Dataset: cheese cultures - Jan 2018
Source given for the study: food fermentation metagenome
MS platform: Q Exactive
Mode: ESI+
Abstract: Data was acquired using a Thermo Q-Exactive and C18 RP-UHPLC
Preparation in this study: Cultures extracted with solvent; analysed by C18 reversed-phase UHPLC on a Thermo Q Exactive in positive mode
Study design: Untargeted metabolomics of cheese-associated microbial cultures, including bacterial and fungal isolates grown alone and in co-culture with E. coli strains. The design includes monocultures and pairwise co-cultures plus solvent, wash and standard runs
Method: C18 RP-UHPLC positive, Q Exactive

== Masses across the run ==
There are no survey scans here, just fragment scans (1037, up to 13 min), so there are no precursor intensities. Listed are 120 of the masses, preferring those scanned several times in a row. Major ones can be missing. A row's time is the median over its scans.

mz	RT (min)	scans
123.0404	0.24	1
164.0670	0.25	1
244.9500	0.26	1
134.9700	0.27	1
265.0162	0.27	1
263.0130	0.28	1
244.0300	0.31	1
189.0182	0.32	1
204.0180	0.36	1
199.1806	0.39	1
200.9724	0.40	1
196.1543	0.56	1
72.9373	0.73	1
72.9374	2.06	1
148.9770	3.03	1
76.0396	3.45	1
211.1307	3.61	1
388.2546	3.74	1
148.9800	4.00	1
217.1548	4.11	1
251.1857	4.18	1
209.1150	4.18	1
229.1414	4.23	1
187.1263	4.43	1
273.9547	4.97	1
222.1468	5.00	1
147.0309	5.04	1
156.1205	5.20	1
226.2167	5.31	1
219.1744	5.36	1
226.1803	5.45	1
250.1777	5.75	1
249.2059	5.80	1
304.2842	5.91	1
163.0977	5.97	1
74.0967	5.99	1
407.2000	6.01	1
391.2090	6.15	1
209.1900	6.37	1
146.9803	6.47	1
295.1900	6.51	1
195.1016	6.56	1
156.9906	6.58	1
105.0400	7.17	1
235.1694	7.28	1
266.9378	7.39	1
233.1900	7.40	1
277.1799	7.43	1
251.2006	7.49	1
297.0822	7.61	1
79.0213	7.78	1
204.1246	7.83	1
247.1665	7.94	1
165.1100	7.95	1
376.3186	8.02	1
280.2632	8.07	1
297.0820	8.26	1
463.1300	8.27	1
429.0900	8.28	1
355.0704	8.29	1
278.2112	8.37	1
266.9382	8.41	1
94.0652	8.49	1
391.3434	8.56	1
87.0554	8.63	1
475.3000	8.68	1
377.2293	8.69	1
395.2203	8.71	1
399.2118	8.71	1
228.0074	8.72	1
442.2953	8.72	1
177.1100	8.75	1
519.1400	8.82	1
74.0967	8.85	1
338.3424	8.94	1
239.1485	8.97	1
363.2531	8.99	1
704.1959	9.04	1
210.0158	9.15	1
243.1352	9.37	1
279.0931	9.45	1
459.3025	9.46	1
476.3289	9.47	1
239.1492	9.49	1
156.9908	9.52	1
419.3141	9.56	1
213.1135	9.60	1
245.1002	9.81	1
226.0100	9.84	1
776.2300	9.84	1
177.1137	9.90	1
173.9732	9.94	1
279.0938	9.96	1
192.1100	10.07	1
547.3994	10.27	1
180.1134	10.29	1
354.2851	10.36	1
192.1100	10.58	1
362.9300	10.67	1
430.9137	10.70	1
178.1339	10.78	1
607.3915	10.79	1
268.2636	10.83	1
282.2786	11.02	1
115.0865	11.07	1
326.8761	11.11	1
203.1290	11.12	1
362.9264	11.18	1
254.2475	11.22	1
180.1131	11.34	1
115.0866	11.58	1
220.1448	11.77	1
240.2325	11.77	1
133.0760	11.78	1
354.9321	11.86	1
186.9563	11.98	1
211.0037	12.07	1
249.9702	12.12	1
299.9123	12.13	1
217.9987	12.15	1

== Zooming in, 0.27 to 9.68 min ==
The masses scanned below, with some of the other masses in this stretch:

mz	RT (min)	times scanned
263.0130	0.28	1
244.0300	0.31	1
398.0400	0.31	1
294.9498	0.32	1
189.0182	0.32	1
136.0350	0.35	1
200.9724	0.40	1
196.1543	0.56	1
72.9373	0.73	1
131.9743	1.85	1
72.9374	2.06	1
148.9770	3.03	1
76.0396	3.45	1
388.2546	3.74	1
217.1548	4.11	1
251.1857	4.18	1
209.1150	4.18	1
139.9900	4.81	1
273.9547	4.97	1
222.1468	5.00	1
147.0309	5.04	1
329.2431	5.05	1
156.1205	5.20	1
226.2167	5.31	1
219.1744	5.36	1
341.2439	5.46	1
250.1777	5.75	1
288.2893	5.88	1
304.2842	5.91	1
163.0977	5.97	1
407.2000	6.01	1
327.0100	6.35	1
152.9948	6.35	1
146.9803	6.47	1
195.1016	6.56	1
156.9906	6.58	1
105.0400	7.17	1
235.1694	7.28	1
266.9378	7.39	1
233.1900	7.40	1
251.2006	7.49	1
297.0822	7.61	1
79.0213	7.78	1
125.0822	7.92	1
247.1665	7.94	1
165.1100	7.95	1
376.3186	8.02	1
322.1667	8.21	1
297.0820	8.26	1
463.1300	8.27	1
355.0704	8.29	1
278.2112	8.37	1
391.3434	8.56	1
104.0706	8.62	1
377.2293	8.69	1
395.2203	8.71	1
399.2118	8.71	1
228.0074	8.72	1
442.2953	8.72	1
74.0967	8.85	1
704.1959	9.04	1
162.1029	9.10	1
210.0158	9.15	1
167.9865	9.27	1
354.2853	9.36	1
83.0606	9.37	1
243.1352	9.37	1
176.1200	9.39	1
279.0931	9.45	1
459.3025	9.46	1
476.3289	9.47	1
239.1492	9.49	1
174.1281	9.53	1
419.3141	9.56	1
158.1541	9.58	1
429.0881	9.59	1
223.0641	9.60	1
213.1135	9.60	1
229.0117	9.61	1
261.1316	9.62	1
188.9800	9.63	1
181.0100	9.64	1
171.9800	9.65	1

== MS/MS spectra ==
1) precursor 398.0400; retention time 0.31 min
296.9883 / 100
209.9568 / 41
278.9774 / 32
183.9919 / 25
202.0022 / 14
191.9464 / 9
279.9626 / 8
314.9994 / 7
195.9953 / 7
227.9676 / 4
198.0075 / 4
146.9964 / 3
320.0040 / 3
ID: Formula candidates: C16H17ClN3O3S2+ 0.17.

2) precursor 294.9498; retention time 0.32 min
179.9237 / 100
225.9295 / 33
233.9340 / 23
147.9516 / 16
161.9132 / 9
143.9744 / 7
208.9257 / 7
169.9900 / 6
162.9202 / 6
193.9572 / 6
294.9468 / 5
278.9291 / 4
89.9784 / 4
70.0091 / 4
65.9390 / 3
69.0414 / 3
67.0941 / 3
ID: Likely inorganic or metal-containing ion.

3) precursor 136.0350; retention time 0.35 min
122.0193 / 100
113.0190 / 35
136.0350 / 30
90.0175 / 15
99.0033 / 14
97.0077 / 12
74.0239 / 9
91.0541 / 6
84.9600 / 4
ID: Unknown.

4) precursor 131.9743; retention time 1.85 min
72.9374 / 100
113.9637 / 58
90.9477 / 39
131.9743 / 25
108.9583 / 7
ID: Likely inorganic or metal-containing ion.

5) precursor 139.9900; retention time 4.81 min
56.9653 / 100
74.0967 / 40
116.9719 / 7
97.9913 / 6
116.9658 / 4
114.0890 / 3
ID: Likely inorganic or metal-containing ion.

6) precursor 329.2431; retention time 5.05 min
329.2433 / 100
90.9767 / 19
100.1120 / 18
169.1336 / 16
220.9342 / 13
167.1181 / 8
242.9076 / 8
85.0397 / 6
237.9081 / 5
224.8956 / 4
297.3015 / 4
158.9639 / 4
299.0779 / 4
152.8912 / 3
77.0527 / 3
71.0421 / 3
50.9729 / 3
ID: Not annotated.

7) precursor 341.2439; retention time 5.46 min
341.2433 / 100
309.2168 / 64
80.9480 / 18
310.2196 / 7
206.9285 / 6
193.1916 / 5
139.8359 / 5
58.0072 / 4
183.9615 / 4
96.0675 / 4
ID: Formula candidates: C18H33N2O4+ 0.11. Losses from the precursor: CH4O to 309.2168.

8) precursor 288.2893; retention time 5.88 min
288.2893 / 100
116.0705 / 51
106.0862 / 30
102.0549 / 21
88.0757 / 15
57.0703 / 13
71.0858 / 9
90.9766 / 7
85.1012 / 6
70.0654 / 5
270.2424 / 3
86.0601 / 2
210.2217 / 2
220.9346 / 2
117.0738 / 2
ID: The ion is C17H38NO2+.

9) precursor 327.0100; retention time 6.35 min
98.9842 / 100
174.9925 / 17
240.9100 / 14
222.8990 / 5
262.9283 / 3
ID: Ion formula probably C9H19Cl3O4P+. Class: Organic phosphoric acids and derivatives.

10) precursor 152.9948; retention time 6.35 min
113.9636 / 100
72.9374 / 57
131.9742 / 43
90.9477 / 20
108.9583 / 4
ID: Likely inorganic or metal-containing ion.

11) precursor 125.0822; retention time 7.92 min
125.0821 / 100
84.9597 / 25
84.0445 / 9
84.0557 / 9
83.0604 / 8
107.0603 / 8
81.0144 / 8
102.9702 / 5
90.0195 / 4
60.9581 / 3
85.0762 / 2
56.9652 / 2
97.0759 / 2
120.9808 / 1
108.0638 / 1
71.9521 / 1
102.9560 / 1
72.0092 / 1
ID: Ion formula probably C5H9N4+.

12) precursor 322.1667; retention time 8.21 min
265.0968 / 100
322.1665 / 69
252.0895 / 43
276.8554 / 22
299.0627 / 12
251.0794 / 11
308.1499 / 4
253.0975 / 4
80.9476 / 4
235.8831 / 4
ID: Likely siloxane background ion. This scan alone may not settle the call.

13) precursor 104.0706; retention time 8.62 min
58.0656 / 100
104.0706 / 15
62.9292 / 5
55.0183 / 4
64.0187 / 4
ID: C4H10NO2+; most likely C4H9NO2 as [M+H]+. No structure assigned.
Peak formulas, by exact mass:
104.0706 = C4H10NO2+ (precursor)
58.0656 = C3H8N+ (CH2O2 lost)
55.0183 = C3H3O+

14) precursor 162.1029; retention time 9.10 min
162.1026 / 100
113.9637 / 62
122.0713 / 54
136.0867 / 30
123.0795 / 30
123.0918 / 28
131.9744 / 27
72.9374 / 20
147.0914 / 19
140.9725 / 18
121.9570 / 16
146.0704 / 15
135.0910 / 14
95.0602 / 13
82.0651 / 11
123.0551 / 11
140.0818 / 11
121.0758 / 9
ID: Ion formula probably C9H12N3+.
Peak formulas, by exact mass:
162.1026 = C9H12N3+ (precursor)
146.0704 = C8H8N3+ (CH4 lost)
136.0867 = C7H10N3+ (C2H2 lost)
135.0910 = C8H11N2+ (HCN lost)
123.0918 = C7H11N2+ (C2HN lost)
123.0795 = C6H9N3+•
122.0713 = C6H8N3+ (C3H4 lost)
121.0758 = C7H9N2+ (C2H3N lost)
95.0602 = C5H7N2+ (C4H5N lost)
82.0651 = C5H8N+ (C4H4N2 lost)

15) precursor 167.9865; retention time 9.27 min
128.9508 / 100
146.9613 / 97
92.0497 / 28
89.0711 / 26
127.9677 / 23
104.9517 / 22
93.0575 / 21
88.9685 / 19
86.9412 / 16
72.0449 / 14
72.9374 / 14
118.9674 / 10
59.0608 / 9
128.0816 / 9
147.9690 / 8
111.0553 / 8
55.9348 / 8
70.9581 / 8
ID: Likely inorganic or metal-containing ion.

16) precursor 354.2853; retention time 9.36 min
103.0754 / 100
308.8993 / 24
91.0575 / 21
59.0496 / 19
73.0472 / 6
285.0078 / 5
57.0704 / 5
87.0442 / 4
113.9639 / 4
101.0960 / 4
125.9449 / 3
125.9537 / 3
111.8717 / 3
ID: C17H40NO6+; most likely C17H36O6 as [M+NH4]+. No structure assigned. Class: Organooxygen compounds.
Peak formulas, by exact mass:
103.0754 = C5H11O2+
87.0442 = C4H7O2+
59.0496 = C3H7O+
57.0704 = C4H9+
Possible structures for C17H36O6 [M+NH4]+ (probability):
CCCCOCCOCCOCOCCOCCOCCCC: 0.21
CCCCCCOCCOCCOCCOCCOCCOC: 0.07
other: 0.72

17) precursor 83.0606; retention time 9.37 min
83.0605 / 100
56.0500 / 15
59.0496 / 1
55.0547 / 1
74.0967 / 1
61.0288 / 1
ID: [M+H]+ of C4H6N2; best candidate, uncertain: Fomepizole, Cc1cn[nH]c1.
Peak formulas, by exact mass:
83.0605 = C4H7N2+ (precursor)
56.0500 = C3H6N+ (HCN lost)
Possible structures for C4H6N2 [M+H]+ (probability):
Fomepizole, Cc1cn[nH]c1: 0.52
4-methylimidazole, Cc1cnc[nH]1: 0.06
N-methylpyrazole, Cn1cccn1: 0.03
other: 0.39

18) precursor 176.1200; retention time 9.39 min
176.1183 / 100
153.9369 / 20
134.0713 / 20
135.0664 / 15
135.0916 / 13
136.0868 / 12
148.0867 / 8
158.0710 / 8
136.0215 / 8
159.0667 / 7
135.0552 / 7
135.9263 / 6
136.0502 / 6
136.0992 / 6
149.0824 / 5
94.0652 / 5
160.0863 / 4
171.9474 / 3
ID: Ion formula probably C10H14N3+.
Peak formulas, by exact mass:
176.1183 = C10H14N3+ (precursor)
160.0863 = C9H10N3+ (CH4 lost)
148.0867 = C8H10N3+ (C2H4 lost)
136.0992 = C8H12N2+•
136.0868 = C7H10N3+ (C3H4 lost)
135.0916 = C8H11N2+ (C2H3N lost)
134.0713 = C7H8N3+ (C3H6 lost)
94.0652 = C6H8N+ (C4H6N2 lost)

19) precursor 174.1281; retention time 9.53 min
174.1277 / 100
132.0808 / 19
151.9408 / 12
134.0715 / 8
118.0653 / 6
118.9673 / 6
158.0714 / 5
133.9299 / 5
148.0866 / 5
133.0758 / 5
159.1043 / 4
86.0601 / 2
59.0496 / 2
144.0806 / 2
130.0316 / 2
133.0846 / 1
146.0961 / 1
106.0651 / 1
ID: [M+H]+ of C12H15N; best candidate, uncertain: 2,2,4-Trimethyl-1,2-dihydroquinoline, CC1=CC(C)(C)Nc2ccccc21.

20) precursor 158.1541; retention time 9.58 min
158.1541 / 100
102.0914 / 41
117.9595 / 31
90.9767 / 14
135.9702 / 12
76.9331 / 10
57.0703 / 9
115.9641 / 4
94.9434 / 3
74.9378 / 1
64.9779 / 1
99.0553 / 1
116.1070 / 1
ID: C9H20NO+; most likely C9H19NO as [M+H]+. No structure assigned.

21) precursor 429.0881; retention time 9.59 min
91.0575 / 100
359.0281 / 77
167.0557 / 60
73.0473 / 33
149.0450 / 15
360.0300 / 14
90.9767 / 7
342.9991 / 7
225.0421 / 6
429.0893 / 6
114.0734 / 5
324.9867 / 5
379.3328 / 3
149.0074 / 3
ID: Likely siloxane background ion.

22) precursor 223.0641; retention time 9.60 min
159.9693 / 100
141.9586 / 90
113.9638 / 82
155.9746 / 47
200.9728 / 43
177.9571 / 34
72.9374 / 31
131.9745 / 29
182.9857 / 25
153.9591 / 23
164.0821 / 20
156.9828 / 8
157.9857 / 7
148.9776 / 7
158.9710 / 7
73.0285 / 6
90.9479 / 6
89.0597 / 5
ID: Likely inorganic or metal-containing ion.

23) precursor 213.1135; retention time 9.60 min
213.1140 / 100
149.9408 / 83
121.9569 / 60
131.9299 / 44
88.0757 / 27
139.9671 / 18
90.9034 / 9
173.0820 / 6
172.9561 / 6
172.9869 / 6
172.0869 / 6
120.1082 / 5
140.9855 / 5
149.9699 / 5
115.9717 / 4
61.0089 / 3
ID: Likely inorganic or metal-containing ion. This scan alone may not settle the call.

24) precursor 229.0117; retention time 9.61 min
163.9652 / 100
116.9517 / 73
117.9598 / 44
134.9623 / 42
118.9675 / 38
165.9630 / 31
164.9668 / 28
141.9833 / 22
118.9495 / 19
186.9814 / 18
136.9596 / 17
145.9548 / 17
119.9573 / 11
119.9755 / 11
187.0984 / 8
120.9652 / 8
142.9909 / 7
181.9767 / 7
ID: Likely inorganic or metal-containing ion.

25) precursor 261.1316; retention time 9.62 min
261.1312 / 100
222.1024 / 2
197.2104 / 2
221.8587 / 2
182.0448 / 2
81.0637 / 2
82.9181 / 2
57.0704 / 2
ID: The ion is C10H22NaO6+. Another ion of the same compound would help confirm this.

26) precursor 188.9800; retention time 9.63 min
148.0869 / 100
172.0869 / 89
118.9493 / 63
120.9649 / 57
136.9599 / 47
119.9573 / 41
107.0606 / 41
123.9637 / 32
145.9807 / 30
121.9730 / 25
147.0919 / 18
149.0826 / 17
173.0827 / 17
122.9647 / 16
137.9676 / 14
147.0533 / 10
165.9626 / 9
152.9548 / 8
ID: Likely inorganic or metal-containing ion. This scan alone may not settle the call.

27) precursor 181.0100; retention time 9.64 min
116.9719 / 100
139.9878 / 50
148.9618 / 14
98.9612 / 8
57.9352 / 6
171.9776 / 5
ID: Likely inorganic or metal-containing ion.

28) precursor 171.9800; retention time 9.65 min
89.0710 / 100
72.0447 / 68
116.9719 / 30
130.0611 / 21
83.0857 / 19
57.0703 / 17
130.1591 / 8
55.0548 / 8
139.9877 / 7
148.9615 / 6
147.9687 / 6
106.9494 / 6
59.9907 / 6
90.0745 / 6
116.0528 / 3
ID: No confident match or formula.

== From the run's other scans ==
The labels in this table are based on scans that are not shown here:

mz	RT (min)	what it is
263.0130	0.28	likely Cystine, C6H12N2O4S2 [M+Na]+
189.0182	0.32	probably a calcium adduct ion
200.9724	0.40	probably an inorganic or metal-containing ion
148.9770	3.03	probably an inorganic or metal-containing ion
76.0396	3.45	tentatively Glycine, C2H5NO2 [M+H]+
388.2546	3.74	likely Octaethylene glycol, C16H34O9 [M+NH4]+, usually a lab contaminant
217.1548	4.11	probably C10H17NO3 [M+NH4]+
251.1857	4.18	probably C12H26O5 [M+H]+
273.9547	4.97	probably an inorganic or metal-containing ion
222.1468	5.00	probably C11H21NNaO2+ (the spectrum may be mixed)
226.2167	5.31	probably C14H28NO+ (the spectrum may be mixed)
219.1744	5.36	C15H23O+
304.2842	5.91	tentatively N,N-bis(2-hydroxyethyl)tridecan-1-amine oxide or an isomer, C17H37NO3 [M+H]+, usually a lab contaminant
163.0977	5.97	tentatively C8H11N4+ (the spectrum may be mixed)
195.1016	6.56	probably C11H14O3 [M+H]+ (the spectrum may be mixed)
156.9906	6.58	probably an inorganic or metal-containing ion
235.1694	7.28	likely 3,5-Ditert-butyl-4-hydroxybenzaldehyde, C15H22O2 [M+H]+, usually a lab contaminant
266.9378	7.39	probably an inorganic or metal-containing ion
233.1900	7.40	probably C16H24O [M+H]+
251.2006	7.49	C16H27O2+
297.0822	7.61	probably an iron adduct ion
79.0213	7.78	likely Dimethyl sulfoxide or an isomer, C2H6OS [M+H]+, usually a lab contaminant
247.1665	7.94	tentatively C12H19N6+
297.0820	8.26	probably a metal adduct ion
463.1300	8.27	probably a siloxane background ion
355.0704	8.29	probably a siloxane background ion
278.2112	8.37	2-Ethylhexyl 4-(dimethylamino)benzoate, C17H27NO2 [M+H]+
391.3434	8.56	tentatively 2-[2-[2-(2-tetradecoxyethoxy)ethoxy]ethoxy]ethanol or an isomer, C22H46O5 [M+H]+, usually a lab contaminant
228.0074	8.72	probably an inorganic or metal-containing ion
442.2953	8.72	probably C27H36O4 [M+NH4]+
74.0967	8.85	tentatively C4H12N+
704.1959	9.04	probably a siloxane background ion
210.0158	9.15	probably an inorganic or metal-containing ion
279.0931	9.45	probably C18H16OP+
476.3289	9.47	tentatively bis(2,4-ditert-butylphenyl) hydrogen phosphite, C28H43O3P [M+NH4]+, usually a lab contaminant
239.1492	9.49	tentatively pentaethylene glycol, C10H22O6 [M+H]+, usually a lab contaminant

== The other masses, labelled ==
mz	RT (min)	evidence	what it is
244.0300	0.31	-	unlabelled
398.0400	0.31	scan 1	unlabelled
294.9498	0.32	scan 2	probably an inorganic or metal-containing ion
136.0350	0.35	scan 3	unlabelled
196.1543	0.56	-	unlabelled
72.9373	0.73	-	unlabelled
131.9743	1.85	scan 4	probably an inorganic or metal-containing ion
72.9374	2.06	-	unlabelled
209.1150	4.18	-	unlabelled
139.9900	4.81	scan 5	probably an inorganic or metal-containing ion
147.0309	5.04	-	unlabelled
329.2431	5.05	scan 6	unlabelled
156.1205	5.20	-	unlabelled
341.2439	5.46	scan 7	unlabelled
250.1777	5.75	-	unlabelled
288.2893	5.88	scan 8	probably C17H38NO2+
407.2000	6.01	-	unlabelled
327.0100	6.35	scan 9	tentatively C9H19Cl3O4P+
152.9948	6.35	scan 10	probably an inorganic or metal-containing ion
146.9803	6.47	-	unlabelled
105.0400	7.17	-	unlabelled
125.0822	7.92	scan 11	tentatively C5H9N4+
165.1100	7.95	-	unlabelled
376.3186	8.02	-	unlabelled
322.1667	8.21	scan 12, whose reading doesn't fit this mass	unlabelled
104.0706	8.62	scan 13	probably C4H9NO2 [M+H]+
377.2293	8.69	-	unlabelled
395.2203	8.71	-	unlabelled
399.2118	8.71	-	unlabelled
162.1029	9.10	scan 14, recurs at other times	tentatively C9H12N3+ (perhaps background, or a peak's tail)
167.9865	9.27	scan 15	probably an inorganic or metal-containing ion
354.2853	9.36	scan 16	probably C17H36O6 [M+NH4]+
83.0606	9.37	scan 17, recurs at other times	tentatively Fomepizole, C4H6N2 [M+H]+ (perhaps background, or a peak's tail)
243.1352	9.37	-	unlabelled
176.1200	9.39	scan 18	tentatively C10H14N3+
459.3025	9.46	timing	probably [M+H]+ of the molecule that gives 476.3289 (C28H43O3P), usually a lab contaminant
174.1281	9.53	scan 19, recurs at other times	tentatively 2,2,4-Trimethyl-1,2-dihydroquinoline, C12H15N [M+H]+, usually a lab contaminant (perhaps background, or a peak's tail)
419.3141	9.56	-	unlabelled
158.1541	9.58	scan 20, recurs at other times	probably C9H19NO [M+H]+ (perhaps background, or a peak's tail)
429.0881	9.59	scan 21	probably a siloxane background ion
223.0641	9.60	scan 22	probably an inorganic or metal-containing ion
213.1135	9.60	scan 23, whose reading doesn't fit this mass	unlabelled
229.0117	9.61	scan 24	probably an inorganic or metal-containing ion
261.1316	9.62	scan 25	probably C10H22NaO6+
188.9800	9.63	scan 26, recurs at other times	probably an inorganic or metal-containing ion (perhaps background, or a peak's tail)
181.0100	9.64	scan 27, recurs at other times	probably an inorganic or metal-containing ion (perhaps background, or a peak's tail)
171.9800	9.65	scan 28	unlabelled

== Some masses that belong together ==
- At 9.47 min, 2 masses probably come from one molecule, tentatively bis(2,4-ditert-butylphenyl) hydrogen phosphite (C28H43O3P), usually a lab contaminant: 476.3289 [M+NH4]+ and 459.3025 [M+H]+.